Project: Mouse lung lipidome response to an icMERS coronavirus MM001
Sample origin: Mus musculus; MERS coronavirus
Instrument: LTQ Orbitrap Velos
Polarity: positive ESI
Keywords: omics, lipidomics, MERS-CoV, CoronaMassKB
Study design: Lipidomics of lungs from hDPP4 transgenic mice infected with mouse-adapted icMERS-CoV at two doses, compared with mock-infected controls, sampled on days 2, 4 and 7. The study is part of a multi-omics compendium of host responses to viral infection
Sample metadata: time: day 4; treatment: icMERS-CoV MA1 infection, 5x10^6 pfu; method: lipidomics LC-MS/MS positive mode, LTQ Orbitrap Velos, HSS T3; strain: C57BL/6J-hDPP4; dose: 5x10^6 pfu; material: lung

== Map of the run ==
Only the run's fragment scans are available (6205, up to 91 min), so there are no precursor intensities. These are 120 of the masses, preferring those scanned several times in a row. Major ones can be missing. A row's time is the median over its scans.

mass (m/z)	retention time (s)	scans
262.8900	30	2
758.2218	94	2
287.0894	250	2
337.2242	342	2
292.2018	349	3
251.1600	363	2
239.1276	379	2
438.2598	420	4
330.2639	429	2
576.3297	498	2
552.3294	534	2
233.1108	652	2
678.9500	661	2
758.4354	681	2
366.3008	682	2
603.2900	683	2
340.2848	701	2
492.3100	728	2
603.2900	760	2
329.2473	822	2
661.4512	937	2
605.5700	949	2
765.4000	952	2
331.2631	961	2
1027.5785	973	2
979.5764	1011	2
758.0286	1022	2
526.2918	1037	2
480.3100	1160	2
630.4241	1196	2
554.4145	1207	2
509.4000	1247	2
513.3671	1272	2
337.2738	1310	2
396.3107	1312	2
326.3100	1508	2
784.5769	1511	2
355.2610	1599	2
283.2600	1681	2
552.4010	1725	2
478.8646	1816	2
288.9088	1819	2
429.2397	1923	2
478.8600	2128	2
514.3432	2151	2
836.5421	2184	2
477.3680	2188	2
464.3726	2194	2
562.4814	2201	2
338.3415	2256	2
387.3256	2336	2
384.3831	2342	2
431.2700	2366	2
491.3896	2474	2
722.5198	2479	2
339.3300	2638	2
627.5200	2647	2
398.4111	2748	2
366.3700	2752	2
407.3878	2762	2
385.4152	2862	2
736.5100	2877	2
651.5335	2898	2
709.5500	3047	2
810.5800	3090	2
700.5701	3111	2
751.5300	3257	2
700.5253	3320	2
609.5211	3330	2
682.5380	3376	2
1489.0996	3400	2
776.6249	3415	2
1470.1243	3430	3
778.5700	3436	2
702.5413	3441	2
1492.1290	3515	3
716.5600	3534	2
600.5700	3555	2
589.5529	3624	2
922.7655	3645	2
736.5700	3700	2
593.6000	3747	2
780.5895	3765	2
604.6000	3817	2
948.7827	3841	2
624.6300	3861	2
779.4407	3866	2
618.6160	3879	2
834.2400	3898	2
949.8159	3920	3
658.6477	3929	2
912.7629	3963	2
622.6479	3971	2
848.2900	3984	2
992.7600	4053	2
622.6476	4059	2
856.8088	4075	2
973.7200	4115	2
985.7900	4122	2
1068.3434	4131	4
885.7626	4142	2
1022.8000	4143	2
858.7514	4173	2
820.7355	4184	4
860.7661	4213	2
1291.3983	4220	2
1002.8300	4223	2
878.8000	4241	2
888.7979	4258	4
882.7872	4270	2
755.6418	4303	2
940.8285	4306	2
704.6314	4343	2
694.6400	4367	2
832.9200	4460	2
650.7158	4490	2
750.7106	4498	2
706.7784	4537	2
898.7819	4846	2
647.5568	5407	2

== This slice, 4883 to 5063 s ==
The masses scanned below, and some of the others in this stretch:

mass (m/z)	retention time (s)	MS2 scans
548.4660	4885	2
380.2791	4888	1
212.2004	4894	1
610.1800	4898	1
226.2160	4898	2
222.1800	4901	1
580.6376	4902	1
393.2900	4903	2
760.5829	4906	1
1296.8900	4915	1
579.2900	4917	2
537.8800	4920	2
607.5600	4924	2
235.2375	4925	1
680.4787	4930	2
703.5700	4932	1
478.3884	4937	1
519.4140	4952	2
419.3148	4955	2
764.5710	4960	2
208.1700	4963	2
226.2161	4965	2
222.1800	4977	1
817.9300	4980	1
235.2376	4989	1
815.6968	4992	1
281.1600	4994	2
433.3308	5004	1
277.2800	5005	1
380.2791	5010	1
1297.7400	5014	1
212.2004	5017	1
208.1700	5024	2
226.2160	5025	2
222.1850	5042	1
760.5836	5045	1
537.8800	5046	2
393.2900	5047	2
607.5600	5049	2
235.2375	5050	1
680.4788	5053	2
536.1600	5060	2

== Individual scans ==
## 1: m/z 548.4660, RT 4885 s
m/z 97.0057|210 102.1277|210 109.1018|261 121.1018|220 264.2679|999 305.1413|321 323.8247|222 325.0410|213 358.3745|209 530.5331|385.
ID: Tentative composition C34H62NO4+.

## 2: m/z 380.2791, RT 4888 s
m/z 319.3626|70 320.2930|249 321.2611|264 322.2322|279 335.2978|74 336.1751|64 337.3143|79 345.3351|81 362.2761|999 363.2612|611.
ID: Tentative composition C22H38NO4+. Some main peaks are unassigned, so the spectrum may be mixed.

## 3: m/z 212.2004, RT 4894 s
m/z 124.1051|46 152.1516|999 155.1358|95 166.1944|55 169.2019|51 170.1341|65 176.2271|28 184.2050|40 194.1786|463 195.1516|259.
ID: Tentative composition C13H26NO+. Some main peaks are unassigned, so the spectrum may be mixed.

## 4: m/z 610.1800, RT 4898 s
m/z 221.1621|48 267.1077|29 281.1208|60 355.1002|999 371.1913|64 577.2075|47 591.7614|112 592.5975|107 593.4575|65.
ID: Reads as siloxane background ion. This scan alone may not settle the call.

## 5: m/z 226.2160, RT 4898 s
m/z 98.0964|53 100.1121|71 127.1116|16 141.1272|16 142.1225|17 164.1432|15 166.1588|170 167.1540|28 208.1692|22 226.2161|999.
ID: Likely formula C14H27NO ([M+H]+, ion C14H28NO+).
Assigned peaks: m/z 98.0964 C6H12N+ (loss of C8H16O); m/z 100.1121 C6H14N+ (loss of C8H14O); m/z 127.1116 C8H15O+ (loss of C6H13N); m/z 141.1272 C9H17O+ (loss of C5H11N); m/z 142.1225 C8H16NO+ (loss of C6H12); m/z 164.1432 C11H18N+; m/z 166.1588 C11H20N+ (loss of C3H8O); m/z 226.2161 precursor

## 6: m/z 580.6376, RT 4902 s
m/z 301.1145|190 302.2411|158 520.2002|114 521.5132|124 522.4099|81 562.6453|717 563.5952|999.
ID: Tentative composition C39H82NO+.

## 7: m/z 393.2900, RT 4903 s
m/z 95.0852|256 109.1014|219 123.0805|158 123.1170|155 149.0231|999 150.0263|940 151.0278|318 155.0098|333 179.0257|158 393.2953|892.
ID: By mass alone: 123.1170 C9H15+, 109.1014 C8H13+, 95.0852 C7H11+.

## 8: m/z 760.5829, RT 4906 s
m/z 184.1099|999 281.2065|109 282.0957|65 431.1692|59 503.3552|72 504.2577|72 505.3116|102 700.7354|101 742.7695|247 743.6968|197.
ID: Tentative composition C42H83NO8P+. Class: Glycerophospholipids.
Assigned peaks: m/z 184.1099 C6H19NO3P+

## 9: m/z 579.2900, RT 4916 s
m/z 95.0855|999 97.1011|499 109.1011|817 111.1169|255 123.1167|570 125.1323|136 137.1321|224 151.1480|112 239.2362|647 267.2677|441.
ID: By mass alone: 151.1480 C11H19+, 137.1321 C10H17+, 125.1323 C9H17+, 123.1167 C9H15+, 111.1169 C8H15+, 109.1011 C8H13+, 97.1011 C7H13+, 95.0855 C7H11+.

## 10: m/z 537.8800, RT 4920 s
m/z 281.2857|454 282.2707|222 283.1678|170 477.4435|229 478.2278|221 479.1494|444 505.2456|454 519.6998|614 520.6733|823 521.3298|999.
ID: Reads as inorganic or metal-containing ion. This scan alone may not settle the call.

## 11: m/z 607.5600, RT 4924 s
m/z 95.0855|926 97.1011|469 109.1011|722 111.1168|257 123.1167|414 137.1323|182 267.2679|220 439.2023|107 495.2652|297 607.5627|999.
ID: Formula candidates: C39H75O4+, score 0.19. By mass alone: 137.1323 C10H17+, 123.1167 C9H15+, 111.1168 C8H15+, 109.1011 C8H13+, 97.1011 C7H13+, 95.0855 C7H11+.

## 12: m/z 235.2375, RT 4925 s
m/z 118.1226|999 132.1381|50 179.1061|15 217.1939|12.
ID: Composition C12H31N2O2+; not identified further.
Assigned peaks: m/z 118.1226 C6H16NO+ (loss of C6H15NO); m/z 132.1381 C7H18NO+ (loss of C5H13NO)

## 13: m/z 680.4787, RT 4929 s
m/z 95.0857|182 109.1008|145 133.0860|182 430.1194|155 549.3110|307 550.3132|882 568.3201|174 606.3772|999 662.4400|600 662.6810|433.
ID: By mass alone: 109.1008 C8H13+, 95.0857 C7H11+.

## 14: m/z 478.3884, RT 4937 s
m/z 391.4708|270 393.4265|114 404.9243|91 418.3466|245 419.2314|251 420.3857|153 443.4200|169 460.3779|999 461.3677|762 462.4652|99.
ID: Tentative composition C29H52NO4+.

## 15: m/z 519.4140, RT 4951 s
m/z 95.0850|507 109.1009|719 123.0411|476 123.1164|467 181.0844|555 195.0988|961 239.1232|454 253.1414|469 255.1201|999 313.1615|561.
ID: By mass alone: 123.1164 C9H15+, 109.1009 C8H13+, 95.0850 C7H11+.

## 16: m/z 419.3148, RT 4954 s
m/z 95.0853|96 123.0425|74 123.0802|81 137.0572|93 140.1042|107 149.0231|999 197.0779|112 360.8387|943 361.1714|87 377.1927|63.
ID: Likely formula C26H42O4 ([M+H]+, ion C26H43O4+).

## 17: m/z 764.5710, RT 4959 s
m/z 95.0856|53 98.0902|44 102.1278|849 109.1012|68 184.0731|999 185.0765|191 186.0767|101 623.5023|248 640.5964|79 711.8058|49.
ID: By mass alone: 109.1012 C8H13+, 102.1278 C6H16N+, 95.0856 C7H11+.

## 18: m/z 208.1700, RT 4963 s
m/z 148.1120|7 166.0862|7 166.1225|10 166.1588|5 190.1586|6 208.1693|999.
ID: Tentative composition C13H22NO+. Possibly formed in the source.
Assigned peaks: m/z 148.1120 C10H14N+ (loss of C3H8O); m/z 166.1225 C10H16NO+ (loss of C3H6); m/z 166.1588 C11H20N+ (loss of C2H2O); m/z 190.1586 C13H20N+ (loss of H2O); m/z 208.1693 precursor

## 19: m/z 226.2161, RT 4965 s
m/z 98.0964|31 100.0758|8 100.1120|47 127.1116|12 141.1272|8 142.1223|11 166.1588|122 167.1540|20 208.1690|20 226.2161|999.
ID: Likely formula C14H27NO ([M+H]+, ion C14H28NO+).
Assigned peaks: m/z 98.0964 C6H12N+ (loss of C8H16O); m/z 100.0758 C5H10NO+ (loss of C9H18); m/z 100.1120 C6H14N+ (loss of C8H14O); m/z 127.1116 C8H15O+ (loss of C6H13N); m/z 141.1272 C9H17O+ (loss of C5H11N); m/z 142.1223 C8H16NO+ (loss of C6H12); m/z 166.1588 C11H20N+ (loss of C3H8O); m/z 226.2161 precursor

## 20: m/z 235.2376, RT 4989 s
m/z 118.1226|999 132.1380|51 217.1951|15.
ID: Composition C12H31N2O2+; not identified further.
Assigned peaks: m/z 118.1226 C6H16NO+ (loss of C6H15NO); m/z 132.1380 C7H18NO+ (loss of C5H13NO)

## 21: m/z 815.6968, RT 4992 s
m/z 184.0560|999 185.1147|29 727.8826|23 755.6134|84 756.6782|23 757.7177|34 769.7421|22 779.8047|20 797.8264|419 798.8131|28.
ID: Tentative composition C47H96N2O6P+. This scan alone may not settle the call. Some main peaks are unassigned, so the spectrum may be mixed.

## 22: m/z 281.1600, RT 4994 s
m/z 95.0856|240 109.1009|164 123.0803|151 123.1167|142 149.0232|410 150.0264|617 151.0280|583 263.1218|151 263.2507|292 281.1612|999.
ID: By mass alone: 109.1009 C8H13+.

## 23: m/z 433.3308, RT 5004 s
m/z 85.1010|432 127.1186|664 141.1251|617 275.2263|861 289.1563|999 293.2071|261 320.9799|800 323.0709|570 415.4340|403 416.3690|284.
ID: By mass alone: 85.1010 C6H13+.

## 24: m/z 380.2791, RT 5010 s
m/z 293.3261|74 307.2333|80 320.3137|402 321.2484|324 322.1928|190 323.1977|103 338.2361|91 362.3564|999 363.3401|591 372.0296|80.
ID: Tentative composition C22H38NO4+. Some main peaks are unassigned, so the spectrum may be mixed.

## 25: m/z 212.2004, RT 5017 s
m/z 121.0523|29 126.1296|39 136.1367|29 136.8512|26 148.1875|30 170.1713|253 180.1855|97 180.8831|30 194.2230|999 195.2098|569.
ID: Tentative composition C13H26NO+. This scan alone may not settle the call. Some main peaks are unassigned, so the spectrum may be mixed.

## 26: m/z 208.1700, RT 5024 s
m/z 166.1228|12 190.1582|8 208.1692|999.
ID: Likely formula C13H21NO ([M+H]+, ion C13H22NO+).
Assigned peaks: m/z 166.1228 C10H16NO+ (loss of C3H6); m/z 190.1582 C13H20N+ (loss of H2O); m/z 208.1692 precursor

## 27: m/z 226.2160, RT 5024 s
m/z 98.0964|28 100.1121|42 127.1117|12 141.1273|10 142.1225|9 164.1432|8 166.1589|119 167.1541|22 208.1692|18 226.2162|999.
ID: Likely formula C14H27NO ([M+H]+, ion C14H28NO+).
Assigned peaks: m/z 98.0964 C6H12N+ (loss of C8H16O); m/z 100.1121 C6H14N+ (loss of C8H14O); m/z 127.1117 C8H15O+ (loss of C6H13N); m/z 141.1273 C9H17O+ (loss of C5H11N); m/z 142.1225 C8H16NO+ (loss of C6H12); m/z 164.1432 C11H18N+; m/z 166.1589 C11H20N+ (loss of C3H8O); m/z 226.2162 precursor

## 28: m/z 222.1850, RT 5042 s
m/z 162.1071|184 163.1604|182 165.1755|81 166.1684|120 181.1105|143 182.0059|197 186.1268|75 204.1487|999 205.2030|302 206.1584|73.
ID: Tentative composition C14H24NO+. Some main peaks are unassigned, so the spectrum may be mixed.

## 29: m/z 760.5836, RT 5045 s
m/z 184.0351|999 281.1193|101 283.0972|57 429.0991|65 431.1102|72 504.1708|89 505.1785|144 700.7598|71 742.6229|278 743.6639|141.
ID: A weak lead: PA 39:2, C42H79O8P, [M+NH4]+.
Assigned peaks: m/z 184.0351 C8H8O5+•

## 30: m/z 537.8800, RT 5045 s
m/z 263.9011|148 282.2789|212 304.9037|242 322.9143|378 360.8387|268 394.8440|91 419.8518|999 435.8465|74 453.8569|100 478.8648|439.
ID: Reads as inorganic or metal-containing ion.

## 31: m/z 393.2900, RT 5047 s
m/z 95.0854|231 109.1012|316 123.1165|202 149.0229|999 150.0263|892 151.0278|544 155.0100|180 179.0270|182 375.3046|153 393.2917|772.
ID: By mass alone: 123.1165 C9H15+, 109.1012 C8H13+, 95.0854 C7H11+.

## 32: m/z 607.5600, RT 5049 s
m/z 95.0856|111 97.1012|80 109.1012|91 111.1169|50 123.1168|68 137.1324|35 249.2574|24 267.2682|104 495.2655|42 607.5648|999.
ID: Formula candidates: C39H75O4+, score 0.29. By mass alone: 137.1324 C10H17+, 123.1168 C9H15+, 111.1169 C8H15+, 109.1012 C8H13+, 97.1012 C7H13+, 95.0856 C7H11+.

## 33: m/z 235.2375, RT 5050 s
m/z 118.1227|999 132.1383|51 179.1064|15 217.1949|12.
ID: Composition C12H31N2O2+; not identified further.
Assigned peaks: m/z 118.1227 C6H16NO+ (loss of C6H15NO); m/z 132.1383 C7H18NO+ (loss of C5H13NO)

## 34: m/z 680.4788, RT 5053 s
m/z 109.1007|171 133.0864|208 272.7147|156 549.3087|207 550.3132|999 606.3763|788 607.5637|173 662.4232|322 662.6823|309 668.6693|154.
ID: By mass alone: 133.0864 C6H13O3+, 109.1007 C8H13+.

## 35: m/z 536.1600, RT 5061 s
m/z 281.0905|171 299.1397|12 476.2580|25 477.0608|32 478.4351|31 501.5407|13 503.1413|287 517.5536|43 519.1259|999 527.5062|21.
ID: Reads as siloxane background ion. This scan alone may not settle the call.

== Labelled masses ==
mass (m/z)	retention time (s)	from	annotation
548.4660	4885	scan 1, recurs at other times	tentatively C34H62NO4+ (perhaps background, or a peak's tail)
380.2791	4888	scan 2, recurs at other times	tentatively C22H38NO4+ (the spectrum may be mixed) (perhaps background, or a peak's tail)
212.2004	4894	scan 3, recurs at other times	tentatively C13H26NO+ (the spectrum may be mixed) (perhaps background, or a peak's tail)
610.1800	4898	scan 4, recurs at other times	probably a siloxane background ion (perhaps background, or a peak's tail)
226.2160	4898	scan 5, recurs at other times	probably C14H27NO [M+H]+ (perhaps background, or a peak's tail)
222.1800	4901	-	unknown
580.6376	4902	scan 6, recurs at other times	tentatively C39H82NO+ (perhaps background, or a peak's tail)
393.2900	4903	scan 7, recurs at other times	unknown (perhaps background, or a peak's tail)
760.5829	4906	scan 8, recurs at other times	tentatively C42H83NO8P+ (perhaps background, or a peak's tail)
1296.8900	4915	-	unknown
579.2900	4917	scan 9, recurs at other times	unknown (perhaps background, or a peak's tail)
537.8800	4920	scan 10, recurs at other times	probably an inorganic or metal-containing ion (perhaps background, or a peak's tail)
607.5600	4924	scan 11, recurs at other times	unknown (perhaps background, or a peak's tail)
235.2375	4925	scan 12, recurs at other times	C12H31N2O2+ (perhaps background, or a peak's tail)
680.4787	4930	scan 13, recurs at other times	unknown (perhaps background, or a peak's tail)
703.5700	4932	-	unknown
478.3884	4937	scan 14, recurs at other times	tentatively C29H52NO4+ (perhaps background, or a peak's tail)
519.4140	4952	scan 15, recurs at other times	unknown (perhaps background, or a peak's tail)
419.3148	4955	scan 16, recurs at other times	probably C26H42O4 [M+H]+ (perhaps background, or a peak's tail)
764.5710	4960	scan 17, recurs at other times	unknown (perhaps background, or a peak's tail)
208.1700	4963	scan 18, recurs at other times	tentatively C13H22NO+ (perhaps background, or a peak's tail)
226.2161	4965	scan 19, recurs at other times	probably C14H27NO [M+H]+ (perhaps background, or a peak's tail)
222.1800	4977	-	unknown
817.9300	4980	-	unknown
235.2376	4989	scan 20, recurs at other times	C12H31N2O2+ (perhaps background, or a peak's tail)
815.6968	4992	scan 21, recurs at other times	tentatively C47H96N2O6P+ (the spectrum may be mixed) (perhaps background, or a peak's tail)
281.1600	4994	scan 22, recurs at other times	unknown (perhaps background, or a peak's tail)
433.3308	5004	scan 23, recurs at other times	unknown (perhaps background, or a peak's tail)
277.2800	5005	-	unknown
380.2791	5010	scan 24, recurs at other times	tentatively C22H38NO4+ (the spectrum may be mixed) (perhaps background, or a peak's tail)
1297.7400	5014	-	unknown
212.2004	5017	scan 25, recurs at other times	tentatively C13H26NO+ (the spectrum may be mixed) (perhaps background, or a peak's tail)
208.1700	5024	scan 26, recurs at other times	probably C13H21NO [M+H]+ (perhaps background, or a peak's tail)
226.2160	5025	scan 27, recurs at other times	probably C14H27NO [M+H]+ (perhaps background, or a peak's tail)
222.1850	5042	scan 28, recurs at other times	tentatively C14H24NO+ (the spectrum may be mixed) (perhaps background, or a peak's tail)
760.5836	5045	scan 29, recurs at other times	tentatively PA 39:2, C42H79O8P [M+NH4]+ (perhaps background, or a peak's tail)
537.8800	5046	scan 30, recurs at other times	probably an inorganic or metal-containing ion (perhaps background, or a peak's tail)
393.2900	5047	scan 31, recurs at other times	unknown (perhaps background, or a peak's tail)
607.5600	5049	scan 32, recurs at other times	unknown (perhaps background, or a peak's tail)
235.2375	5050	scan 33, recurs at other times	C12H31N2O2+ (perhaps background, or a peak's tail)
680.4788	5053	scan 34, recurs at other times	unknown (perhaps background, or a peak's tail)
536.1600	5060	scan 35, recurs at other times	probably a siloxane background ion (perhaps background, or a peak's tail)